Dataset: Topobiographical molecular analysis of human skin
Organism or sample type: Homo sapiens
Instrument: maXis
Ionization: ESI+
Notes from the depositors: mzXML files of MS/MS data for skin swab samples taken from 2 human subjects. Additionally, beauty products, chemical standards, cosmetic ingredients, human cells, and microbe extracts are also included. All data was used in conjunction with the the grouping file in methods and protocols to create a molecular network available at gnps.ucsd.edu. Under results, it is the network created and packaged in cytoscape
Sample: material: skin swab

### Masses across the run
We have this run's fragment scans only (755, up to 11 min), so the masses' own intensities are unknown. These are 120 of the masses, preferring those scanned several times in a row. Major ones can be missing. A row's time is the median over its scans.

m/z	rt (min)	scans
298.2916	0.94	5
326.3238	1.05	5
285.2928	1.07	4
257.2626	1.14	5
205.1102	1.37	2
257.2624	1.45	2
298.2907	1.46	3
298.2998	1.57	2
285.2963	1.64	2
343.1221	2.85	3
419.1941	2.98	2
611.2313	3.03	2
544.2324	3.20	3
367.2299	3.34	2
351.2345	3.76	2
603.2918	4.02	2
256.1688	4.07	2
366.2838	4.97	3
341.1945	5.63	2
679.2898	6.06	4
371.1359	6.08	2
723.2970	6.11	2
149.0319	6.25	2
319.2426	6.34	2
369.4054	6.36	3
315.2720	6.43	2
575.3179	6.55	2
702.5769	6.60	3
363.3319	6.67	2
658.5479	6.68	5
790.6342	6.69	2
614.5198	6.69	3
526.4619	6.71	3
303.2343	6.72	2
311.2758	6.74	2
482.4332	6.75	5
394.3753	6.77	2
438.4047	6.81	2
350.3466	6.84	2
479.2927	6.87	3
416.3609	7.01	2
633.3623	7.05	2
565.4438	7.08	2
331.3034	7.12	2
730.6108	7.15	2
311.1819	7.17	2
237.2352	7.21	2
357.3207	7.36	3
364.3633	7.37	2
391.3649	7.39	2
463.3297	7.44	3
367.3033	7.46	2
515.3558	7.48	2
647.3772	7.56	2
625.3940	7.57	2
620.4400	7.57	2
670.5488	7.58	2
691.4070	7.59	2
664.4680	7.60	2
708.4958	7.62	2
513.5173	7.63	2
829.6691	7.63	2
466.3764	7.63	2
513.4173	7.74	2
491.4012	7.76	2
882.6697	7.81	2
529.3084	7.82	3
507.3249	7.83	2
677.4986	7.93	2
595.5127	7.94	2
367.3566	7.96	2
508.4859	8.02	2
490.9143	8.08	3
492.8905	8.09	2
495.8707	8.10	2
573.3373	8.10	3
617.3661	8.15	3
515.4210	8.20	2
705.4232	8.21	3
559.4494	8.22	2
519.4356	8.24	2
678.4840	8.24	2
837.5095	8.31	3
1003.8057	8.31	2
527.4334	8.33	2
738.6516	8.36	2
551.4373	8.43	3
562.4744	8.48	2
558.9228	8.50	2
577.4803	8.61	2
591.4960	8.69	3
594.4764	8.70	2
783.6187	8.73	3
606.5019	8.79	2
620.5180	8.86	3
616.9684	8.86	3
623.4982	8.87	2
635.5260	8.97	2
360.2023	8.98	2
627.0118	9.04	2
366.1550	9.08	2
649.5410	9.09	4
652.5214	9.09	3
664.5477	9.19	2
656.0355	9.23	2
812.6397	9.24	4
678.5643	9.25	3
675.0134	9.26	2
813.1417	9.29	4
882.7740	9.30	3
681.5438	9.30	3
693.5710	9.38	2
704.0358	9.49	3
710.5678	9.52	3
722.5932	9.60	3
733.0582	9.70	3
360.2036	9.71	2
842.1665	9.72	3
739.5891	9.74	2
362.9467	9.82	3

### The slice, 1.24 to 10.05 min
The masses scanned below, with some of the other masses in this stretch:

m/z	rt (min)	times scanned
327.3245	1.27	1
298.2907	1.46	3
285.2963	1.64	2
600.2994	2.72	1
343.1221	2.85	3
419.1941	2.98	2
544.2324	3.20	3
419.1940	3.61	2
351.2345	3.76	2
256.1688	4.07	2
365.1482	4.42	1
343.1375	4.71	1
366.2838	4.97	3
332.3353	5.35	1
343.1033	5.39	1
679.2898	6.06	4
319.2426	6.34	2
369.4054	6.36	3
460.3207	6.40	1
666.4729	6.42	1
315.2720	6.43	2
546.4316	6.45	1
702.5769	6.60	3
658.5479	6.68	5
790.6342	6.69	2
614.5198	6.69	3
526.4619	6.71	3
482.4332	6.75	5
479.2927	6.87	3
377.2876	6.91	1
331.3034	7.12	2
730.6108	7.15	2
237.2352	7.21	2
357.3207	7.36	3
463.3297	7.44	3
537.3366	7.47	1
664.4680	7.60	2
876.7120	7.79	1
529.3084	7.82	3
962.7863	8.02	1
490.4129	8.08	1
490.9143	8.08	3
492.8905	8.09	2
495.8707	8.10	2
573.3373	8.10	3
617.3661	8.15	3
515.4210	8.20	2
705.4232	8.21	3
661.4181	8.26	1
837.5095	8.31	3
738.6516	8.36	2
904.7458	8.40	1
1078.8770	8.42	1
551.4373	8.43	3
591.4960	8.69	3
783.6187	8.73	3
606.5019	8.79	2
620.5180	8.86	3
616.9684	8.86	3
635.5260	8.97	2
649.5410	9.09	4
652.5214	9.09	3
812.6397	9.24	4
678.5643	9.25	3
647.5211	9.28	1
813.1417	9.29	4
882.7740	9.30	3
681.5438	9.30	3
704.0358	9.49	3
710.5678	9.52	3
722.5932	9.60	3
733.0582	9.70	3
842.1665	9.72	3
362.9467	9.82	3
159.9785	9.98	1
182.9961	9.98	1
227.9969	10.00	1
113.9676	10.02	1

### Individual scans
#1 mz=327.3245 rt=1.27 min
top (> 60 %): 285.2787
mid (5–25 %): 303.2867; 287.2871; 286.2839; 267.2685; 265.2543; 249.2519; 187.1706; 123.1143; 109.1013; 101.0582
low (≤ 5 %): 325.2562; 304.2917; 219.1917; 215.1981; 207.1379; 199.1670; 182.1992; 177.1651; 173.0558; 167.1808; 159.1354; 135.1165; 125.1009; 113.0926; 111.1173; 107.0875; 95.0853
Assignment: Ion C21H43O2+, likely [M+H]+ of C21H42O2; structure open. Confidence 0.82. Likely class: Fatty Acyls.
Assigned peaks:
  285.2787 = C18H37O2+
  267.2685 = C18H35O+
  215.1981 = C13H27O2+
  135.1165 = C10H15+
  123.1143 = C9H15+
  111.1173 = C8H15+
  109.1013 = C8H13+
  101.0582 = C5H9O2+
  95.0853 = C7H11+
Candidates for C21H42O2 [M+H]+, with the chance of each:
  propan-2-yl octadecanoate, CCCCCCCCCCCCCCCCCC(=O)OC(C)C (10%)
  propyl octadecanoate, CCCCCCCCCCCCCCCCCC(=O)OCCC (5%)
  propan-2-yl 7-methyl-2-(3-methylhexyl)decanoate, CCCC(C)CCCCC(CCC(C)CCC)C(=O)OC(C)C (3%)
  something else (82%)

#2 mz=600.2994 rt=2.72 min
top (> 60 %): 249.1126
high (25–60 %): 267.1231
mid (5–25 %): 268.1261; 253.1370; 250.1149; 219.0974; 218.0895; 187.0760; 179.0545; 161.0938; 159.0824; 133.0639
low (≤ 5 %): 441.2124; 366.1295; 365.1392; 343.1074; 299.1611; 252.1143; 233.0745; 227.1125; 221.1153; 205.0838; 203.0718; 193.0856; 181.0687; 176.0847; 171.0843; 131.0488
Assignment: Best ion formula, uncertain: C29H46NO12+. This scan alone may not settle the call. Confidence 0.76.
Assigned peaks:
  365.1392 = C15H25O10+
  267.1231 = C14H19O5+
  249.1126 = C14H17O4+
  227.1125 = C8H19O7+
  221.1153 = C13H17O3+
  187.0760 = C12H11O2+
  181.0687 = C6H13O6+
  179.0545 = C6H11O6+
  161.0938 = C11H13O+
  133.0639 = C9H9O+

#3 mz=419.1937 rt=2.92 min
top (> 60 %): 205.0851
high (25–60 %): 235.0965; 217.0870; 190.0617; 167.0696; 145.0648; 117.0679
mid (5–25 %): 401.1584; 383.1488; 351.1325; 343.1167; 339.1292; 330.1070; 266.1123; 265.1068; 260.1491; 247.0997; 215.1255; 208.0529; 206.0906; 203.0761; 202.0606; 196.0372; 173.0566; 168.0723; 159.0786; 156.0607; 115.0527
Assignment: Reads as metal adduct ion. Confidence 0.56.

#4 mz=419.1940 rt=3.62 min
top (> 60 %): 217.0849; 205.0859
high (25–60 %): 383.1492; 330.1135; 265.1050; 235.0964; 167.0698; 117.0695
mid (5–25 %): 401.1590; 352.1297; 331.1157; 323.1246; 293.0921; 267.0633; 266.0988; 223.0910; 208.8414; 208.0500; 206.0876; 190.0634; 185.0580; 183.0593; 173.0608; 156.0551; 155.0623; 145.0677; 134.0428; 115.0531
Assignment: Reads as metal adduct ion. Confidence 0.56.

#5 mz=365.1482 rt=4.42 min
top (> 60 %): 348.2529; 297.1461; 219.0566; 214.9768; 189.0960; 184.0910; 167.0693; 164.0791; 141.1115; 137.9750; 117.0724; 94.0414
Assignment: Best ion formula, uncertain: C19H22N2NaO4+. Another ion of the same compound would help confirm this.

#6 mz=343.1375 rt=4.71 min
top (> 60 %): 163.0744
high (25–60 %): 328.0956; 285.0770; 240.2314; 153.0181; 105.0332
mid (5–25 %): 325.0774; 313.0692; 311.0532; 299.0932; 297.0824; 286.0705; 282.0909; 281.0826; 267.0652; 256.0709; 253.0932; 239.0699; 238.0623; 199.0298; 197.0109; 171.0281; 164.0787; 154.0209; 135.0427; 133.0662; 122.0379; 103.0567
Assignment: Best ion formula, uncertain: C16H23O8+. Another ion of the same compound would help confirm this.

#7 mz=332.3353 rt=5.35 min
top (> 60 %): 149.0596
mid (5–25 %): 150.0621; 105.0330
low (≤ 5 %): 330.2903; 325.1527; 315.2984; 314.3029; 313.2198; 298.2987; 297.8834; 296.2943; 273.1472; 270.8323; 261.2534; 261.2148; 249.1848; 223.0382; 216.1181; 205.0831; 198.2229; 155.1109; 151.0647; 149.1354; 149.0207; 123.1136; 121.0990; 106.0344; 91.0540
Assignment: Best ion formula, uncertain: C23H42N+. Some main peaks are unassigned, so the spectrum may be mixed.

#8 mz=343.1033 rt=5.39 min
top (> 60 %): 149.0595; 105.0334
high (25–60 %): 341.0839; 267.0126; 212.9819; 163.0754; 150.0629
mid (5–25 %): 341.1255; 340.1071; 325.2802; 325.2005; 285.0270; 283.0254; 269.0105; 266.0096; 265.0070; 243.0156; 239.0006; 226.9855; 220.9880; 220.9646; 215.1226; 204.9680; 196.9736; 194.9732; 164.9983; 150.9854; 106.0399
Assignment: Likely calcium adduct ion: CaC18H23O2S+. Confidence 0.55.

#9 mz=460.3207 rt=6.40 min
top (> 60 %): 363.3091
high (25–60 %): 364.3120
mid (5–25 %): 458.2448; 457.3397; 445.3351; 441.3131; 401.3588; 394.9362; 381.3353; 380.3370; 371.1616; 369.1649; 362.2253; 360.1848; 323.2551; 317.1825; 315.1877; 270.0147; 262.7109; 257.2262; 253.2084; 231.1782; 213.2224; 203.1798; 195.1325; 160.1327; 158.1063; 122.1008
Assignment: Best ion formula, uncertain: C22H47NNaO7+. Another ion of the same compound would help confirm this. Confidence 0.62.
Assigned peaks:
  363.3091 = C20H43O5+
  257.2262 = C19H29+
  213.2224 = C14H29O+
  203.1798 = C15H23+
  195.1325 = C10H20NaO2+
  160.1327 = C8H18NO2+

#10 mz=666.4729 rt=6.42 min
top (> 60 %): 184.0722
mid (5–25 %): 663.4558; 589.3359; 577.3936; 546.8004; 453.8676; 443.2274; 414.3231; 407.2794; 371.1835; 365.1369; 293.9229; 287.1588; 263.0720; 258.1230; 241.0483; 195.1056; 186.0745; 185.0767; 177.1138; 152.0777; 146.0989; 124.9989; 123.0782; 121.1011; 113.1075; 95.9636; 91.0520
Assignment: Best ion formula, uncertain: C34H69NO9P+. This scan alone may not settle the call. Confidence 0.73.
Assigned peaks:
  577.3936 = C34H58O5P+
  371.1835 = C15H32O8P+
  287.1588 = C11H28O6P+
  258.1230 = C12H21NO3P+
  184.0722 = C5H15NO4P+
  124.9989 = C2H6O4P+
  123.0782 = C8H11O+
  121.1011 = C9H13+
  91.0520 = C7H7+

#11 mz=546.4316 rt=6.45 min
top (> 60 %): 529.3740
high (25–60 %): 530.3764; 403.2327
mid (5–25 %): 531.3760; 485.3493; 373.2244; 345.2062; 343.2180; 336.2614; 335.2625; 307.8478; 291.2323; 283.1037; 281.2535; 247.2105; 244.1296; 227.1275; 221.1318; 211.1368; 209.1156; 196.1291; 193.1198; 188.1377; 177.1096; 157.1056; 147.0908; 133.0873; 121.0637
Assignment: Best ion formula, uncertain: C30H60NO7+. This scan alone may not settle the call.

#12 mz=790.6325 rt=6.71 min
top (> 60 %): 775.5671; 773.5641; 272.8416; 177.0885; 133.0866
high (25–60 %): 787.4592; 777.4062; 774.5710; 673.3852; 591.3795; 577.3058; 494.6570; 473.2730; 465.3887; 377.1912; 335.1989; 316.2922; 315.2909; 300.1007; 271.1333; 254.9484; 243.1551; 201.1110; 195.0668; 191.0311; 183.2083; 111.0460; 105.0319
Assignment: Best ion formula, uncertain: C44H89NO8P+.

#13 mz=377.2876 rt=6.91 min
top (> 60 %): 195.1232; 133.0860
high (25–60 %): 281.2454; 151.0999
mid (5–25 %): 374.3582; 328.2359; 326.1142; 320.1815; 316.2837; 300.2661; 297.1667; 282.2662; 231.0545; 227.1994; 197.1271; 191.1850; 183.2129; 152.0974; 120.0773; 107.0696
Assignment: Best ion formula, uncertain: C20H41O6+. Confidence 0.53.
Assigned peaks:
  281.2454 = C18H33O2+
  227.1994 = C14H27O2+
  195.1232 = C8H19O5+
  133.0860 = C6H13O3+
  107.0696 = C4H11O3+
Candidates for C20H40O6 [M+H]+, with the chance of each:
  2-[2-[2-(2-hydroxyethoxy)ethoxy]ethoxy]ethyl dodecanoate, CCCCCCCCCCCC(=O)OCCOCCOCCOCCO (35%)
  something else (65%)

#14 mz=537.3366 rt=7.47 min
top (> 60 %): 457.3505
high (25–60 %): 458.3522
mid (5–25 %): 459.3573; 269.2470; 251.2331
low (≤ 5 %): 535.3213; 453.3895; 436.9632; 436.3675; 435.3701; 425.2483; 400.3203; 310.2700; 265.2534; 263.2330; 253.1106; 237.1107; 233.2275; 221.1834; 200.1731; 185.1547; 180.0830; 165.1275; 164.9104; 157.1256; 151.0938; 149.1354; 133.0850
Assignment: Best ion formula, uncertain: C29H49N2O5S+. Confidence 0.58.
Assigned peaks:
  269.2470 = C17H33O2+
  251.2331 = C17H31O+
Candidates for C29H48N2O5S [M+H]+, with the chance of each:
  CCCCCCCCCCCCCCCCCCC1CC(=O)N(c2ccc(NS(C)(=O)=O)c(O)c2)C1=O (20%)
  something else (80%)

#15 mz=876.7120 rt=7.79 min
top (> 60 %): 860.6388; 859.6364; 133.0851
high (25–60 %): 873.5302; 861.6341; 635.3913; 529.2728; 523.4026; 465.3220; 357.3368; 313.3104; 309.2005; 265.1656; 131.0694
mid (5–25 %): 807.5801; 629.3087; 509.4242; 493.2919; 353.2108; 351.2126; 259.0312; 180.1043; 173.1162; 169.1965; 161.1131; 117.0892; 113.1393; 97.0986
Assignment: Best ion formula, uncertain: C56H94NO6+. This scan alone may not settle the call.

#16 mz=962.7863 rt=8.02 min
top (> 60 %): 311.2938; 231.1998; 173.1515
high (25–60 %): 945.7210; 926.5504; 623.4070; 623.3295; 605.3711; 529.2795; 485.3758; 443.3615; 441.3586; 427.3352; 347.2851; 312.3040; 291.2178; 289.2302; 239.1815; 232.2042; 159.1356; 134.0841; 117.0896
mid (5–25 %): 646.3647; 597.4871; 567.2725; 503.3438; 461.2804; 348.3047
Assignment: Best ion formula, uncertain: C54H108NO12+. Another ion of the same compound would help confirm this.

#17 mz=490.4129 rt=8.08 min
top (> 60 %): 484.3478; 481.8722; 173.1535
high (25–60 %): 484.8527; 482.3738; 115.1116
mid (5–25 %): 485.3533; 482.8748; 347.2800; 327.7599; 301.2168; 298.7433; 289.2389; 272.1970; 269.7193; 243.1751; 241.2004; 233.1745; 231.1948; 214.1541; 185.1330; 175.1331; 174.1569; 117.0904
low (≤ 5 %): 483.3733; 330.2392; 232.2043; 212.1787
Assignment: Best ion formula, uncertain: C27H56NO6+. This scan alone may not settle the call. Some main peaks are unassigned, so the spectrum may be mixed.

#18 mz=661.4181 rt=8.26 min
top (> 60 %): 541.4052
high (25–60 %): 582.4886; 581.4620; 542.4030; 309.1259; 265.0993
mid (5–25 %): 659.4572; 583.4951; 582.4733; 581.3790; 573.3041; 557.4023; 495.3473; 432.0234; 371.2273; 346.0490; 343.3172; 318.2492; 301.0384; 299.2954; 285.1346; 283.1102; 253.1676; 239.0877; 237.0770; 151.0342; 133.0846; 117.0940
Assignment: Best ion formula, uncertain: C31H65O12S+. Another ion of the same compound would help confirm this.

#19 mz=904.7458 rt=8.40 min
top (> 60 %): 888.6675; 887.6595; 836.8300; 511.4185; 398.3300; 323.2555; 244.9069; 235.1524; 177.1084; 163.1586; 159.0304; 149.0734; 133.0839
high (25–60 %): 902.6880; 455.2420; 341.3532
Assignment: Best ion formula, uncertain: C58H98NO6+. This scan alone may not settle the call.

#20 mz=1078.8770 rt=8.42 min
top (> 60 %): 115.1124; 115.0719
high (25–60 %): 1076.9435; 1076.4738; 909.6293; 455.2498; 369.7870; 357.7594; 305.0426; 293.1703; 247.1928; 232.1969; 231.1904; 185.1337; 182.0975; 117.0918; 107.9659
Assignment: Best ion formula, uncertain: C71H116NO6+. This scan alone may not settle the call.

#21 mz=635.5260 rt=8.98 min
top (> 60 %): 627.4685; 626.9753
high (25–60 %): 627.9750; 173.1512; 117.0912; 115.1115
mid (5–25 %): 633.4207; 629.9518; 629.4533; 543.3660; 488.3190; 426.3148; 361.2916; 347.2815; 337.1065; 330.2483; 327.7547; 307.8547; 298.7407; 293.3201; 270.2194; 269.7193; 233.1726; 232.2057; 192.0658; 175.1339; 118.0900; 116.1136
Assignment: Best ion formula, uncertain: C39H71O6+. This scan alone may not settle the call.

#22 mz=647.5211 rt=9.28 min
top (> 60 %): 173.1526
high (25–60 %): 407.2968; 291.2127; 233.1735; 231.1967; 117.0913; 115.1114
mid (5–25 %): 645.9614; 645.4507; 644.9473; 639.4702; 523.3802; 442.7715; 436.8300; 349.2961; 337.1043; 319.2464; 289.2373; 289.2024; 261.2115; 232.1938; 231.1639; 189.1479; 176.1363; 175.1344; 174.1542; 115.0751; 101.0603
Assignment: Best ion formula, uncertain: C35H71N2O8+. Another ion of the same compound would help confirm this. Confidence 0.65.
Assigned peaks:
  407.2968 = C21H43O7+
  319.2464 = C17H35O5+
  291.2127 = C15H31O5+
  289.2373 = C16H33O4+
  233.1735 = C12H25O4+
  189.1479 = C10H21O3+
  173.1526 = C10H21O2+
  117.0913 = C6H13O2+
  115.1114 = C7H15O+
  115.0751 = C6H11O2+
  101.0603 = C5H9O2+

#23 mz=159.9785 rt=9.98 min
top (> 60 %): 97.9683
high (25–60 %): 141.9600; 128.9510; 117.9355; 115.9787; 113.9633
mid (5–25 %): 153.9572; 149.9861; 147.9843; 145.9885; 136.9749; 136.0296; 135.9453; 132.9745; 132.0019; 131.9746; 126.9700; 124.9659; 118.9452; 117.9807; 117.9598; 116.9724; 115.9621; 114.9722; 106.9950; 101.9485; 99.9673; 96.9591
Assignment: Reads as inorganic or metal-containing ion. Confidence 0.80.

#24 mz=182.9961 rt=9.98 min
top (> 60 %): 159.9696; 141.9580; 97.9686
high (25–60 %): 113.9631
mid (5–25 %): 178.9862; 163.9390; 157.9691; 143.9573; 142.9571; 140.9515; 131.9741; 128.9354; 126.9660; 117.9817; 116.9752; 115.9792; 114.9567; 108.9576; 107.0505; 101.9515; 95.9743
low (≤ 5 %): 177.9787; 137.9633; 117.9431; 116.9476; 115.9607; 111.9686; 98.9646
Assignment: Reads as inorganic or metal-containing ion. Confidence 0.80.

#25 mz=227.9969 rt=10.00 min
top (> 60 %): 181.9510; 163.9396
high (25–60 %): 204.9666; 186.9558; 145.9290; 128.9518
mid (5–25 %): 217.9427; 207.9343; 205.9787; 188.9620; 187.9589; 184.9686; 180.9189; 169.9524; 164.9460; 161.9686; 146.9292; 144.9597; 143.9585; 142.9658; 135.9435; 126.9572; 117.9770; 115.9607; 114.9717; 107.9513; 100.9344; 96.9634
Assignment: Reads as inorganic or metal-containing ion. This scan alone may not settle the call. Confidence 0.68.

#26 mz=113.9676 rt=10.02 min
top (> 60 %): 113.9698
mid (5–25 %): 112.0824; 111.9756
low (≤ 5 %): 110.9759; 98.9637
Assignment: Reads as inorganic or metal-containing ion. This scan alone may not settle the call. Confidence 0.63.

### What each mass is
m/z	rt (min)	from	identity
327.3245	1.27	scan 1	probably C21H42O2 [M+H]+
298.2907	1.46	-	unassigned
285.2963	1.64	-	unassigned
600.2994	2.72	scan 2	tentatively C29H46NO12+
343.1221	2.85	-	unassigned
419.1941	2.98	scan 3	probably a metal adduct ion
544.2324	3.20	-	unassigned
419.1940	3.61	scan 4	probably a metal adduct ion
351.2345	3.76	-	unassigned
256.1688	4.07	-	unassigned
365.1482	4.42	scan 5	tentatively C19H22N2NaO4+
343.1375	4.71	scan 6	tentatively C16H23O8+
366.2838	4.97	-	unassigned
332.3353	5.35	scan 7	tentatively C23H42N+ (the spectrum may be mixed)
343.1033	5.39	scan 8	probably a calcium adduct ion
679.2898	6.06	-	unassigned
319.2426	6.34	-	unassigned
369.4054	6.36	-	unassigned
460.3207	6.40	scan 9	tentatively C22H47NNaO7+
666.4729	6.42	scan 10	tentatively C34H69NO9P+
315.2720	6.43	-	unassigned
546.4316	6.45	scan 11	tentatively C30H60NO7+
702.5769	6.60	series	likely an ethoxylated polymer, one of a series 44.026 Da apart in neutral mass
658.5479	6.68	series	likely an ethoxylated polymer, one of a series 44.026 Da apart in neutral mass
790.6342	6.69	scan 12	tentatively C44H89NO8P+, in a PEG-type series, so probably a contaminant
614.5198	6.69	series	likely an ethoxylated polymer, one of a series 44.026 Da apart in neutral mass
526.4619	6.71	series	likely an ethoxylated polymer, one of a series 44.026 Da apart in neutral mass
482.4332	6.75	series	likely an ethoxylated polymer, one of a series 44.026 Da apart in neutral mass
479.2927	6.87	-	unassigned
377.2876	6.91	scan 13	tentatively C20H41O6+
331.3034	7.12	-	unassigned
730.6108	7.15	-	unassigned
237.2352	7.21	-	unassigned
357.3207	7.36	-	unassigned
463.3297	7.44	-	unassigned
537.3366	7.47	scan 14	tentatively C29H49N2O5S+
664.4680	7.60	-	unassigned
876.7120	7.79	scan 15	tentatively C56H94NO6+
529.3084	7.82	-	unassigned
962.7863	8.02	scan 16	tentatively C54H108NO12+
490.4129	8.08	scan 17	tentatively C27H56NO6+ (the spectrum may be mixed)
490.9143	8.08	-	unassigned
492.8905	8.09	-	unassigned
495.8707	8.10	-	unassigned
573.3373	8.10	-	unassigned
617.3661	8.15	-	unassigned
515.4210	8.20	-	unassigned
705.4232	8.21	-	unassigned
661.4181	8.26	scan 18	tentatively C31H65O12S+
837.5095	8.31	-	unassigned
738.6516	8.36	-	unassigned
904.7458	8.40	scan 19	tentatively C58H98NO6+
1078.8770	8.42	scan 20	tentatively C71H116NO6+
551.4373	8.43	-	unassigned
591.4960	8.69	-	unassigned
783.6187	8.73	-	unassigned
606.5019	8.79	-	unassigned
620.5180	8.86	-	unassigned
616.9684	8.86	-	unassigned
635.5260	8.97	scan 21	tentatively C39H71O6+
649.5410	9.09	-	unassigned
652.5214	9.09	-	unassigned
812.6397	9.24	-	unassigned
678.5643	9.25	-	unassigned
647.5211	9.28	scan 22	tentatively C35H71N2O8+
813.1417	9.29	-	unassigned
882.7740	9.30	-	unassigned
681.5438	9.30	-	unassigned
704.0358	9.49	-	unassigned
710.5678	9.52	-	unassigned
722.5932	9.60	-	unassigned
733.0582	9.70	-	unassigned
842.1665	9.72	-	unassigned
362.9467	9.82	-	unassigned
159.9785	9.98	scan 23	probably an inorganic or metal-containing ion
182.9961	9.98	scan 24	probably an inorganic or metal-containing ion
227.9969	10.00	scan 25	probably an inorganic or metal-containing ion
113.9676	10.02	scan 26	probably an inorganic or metal-containing ion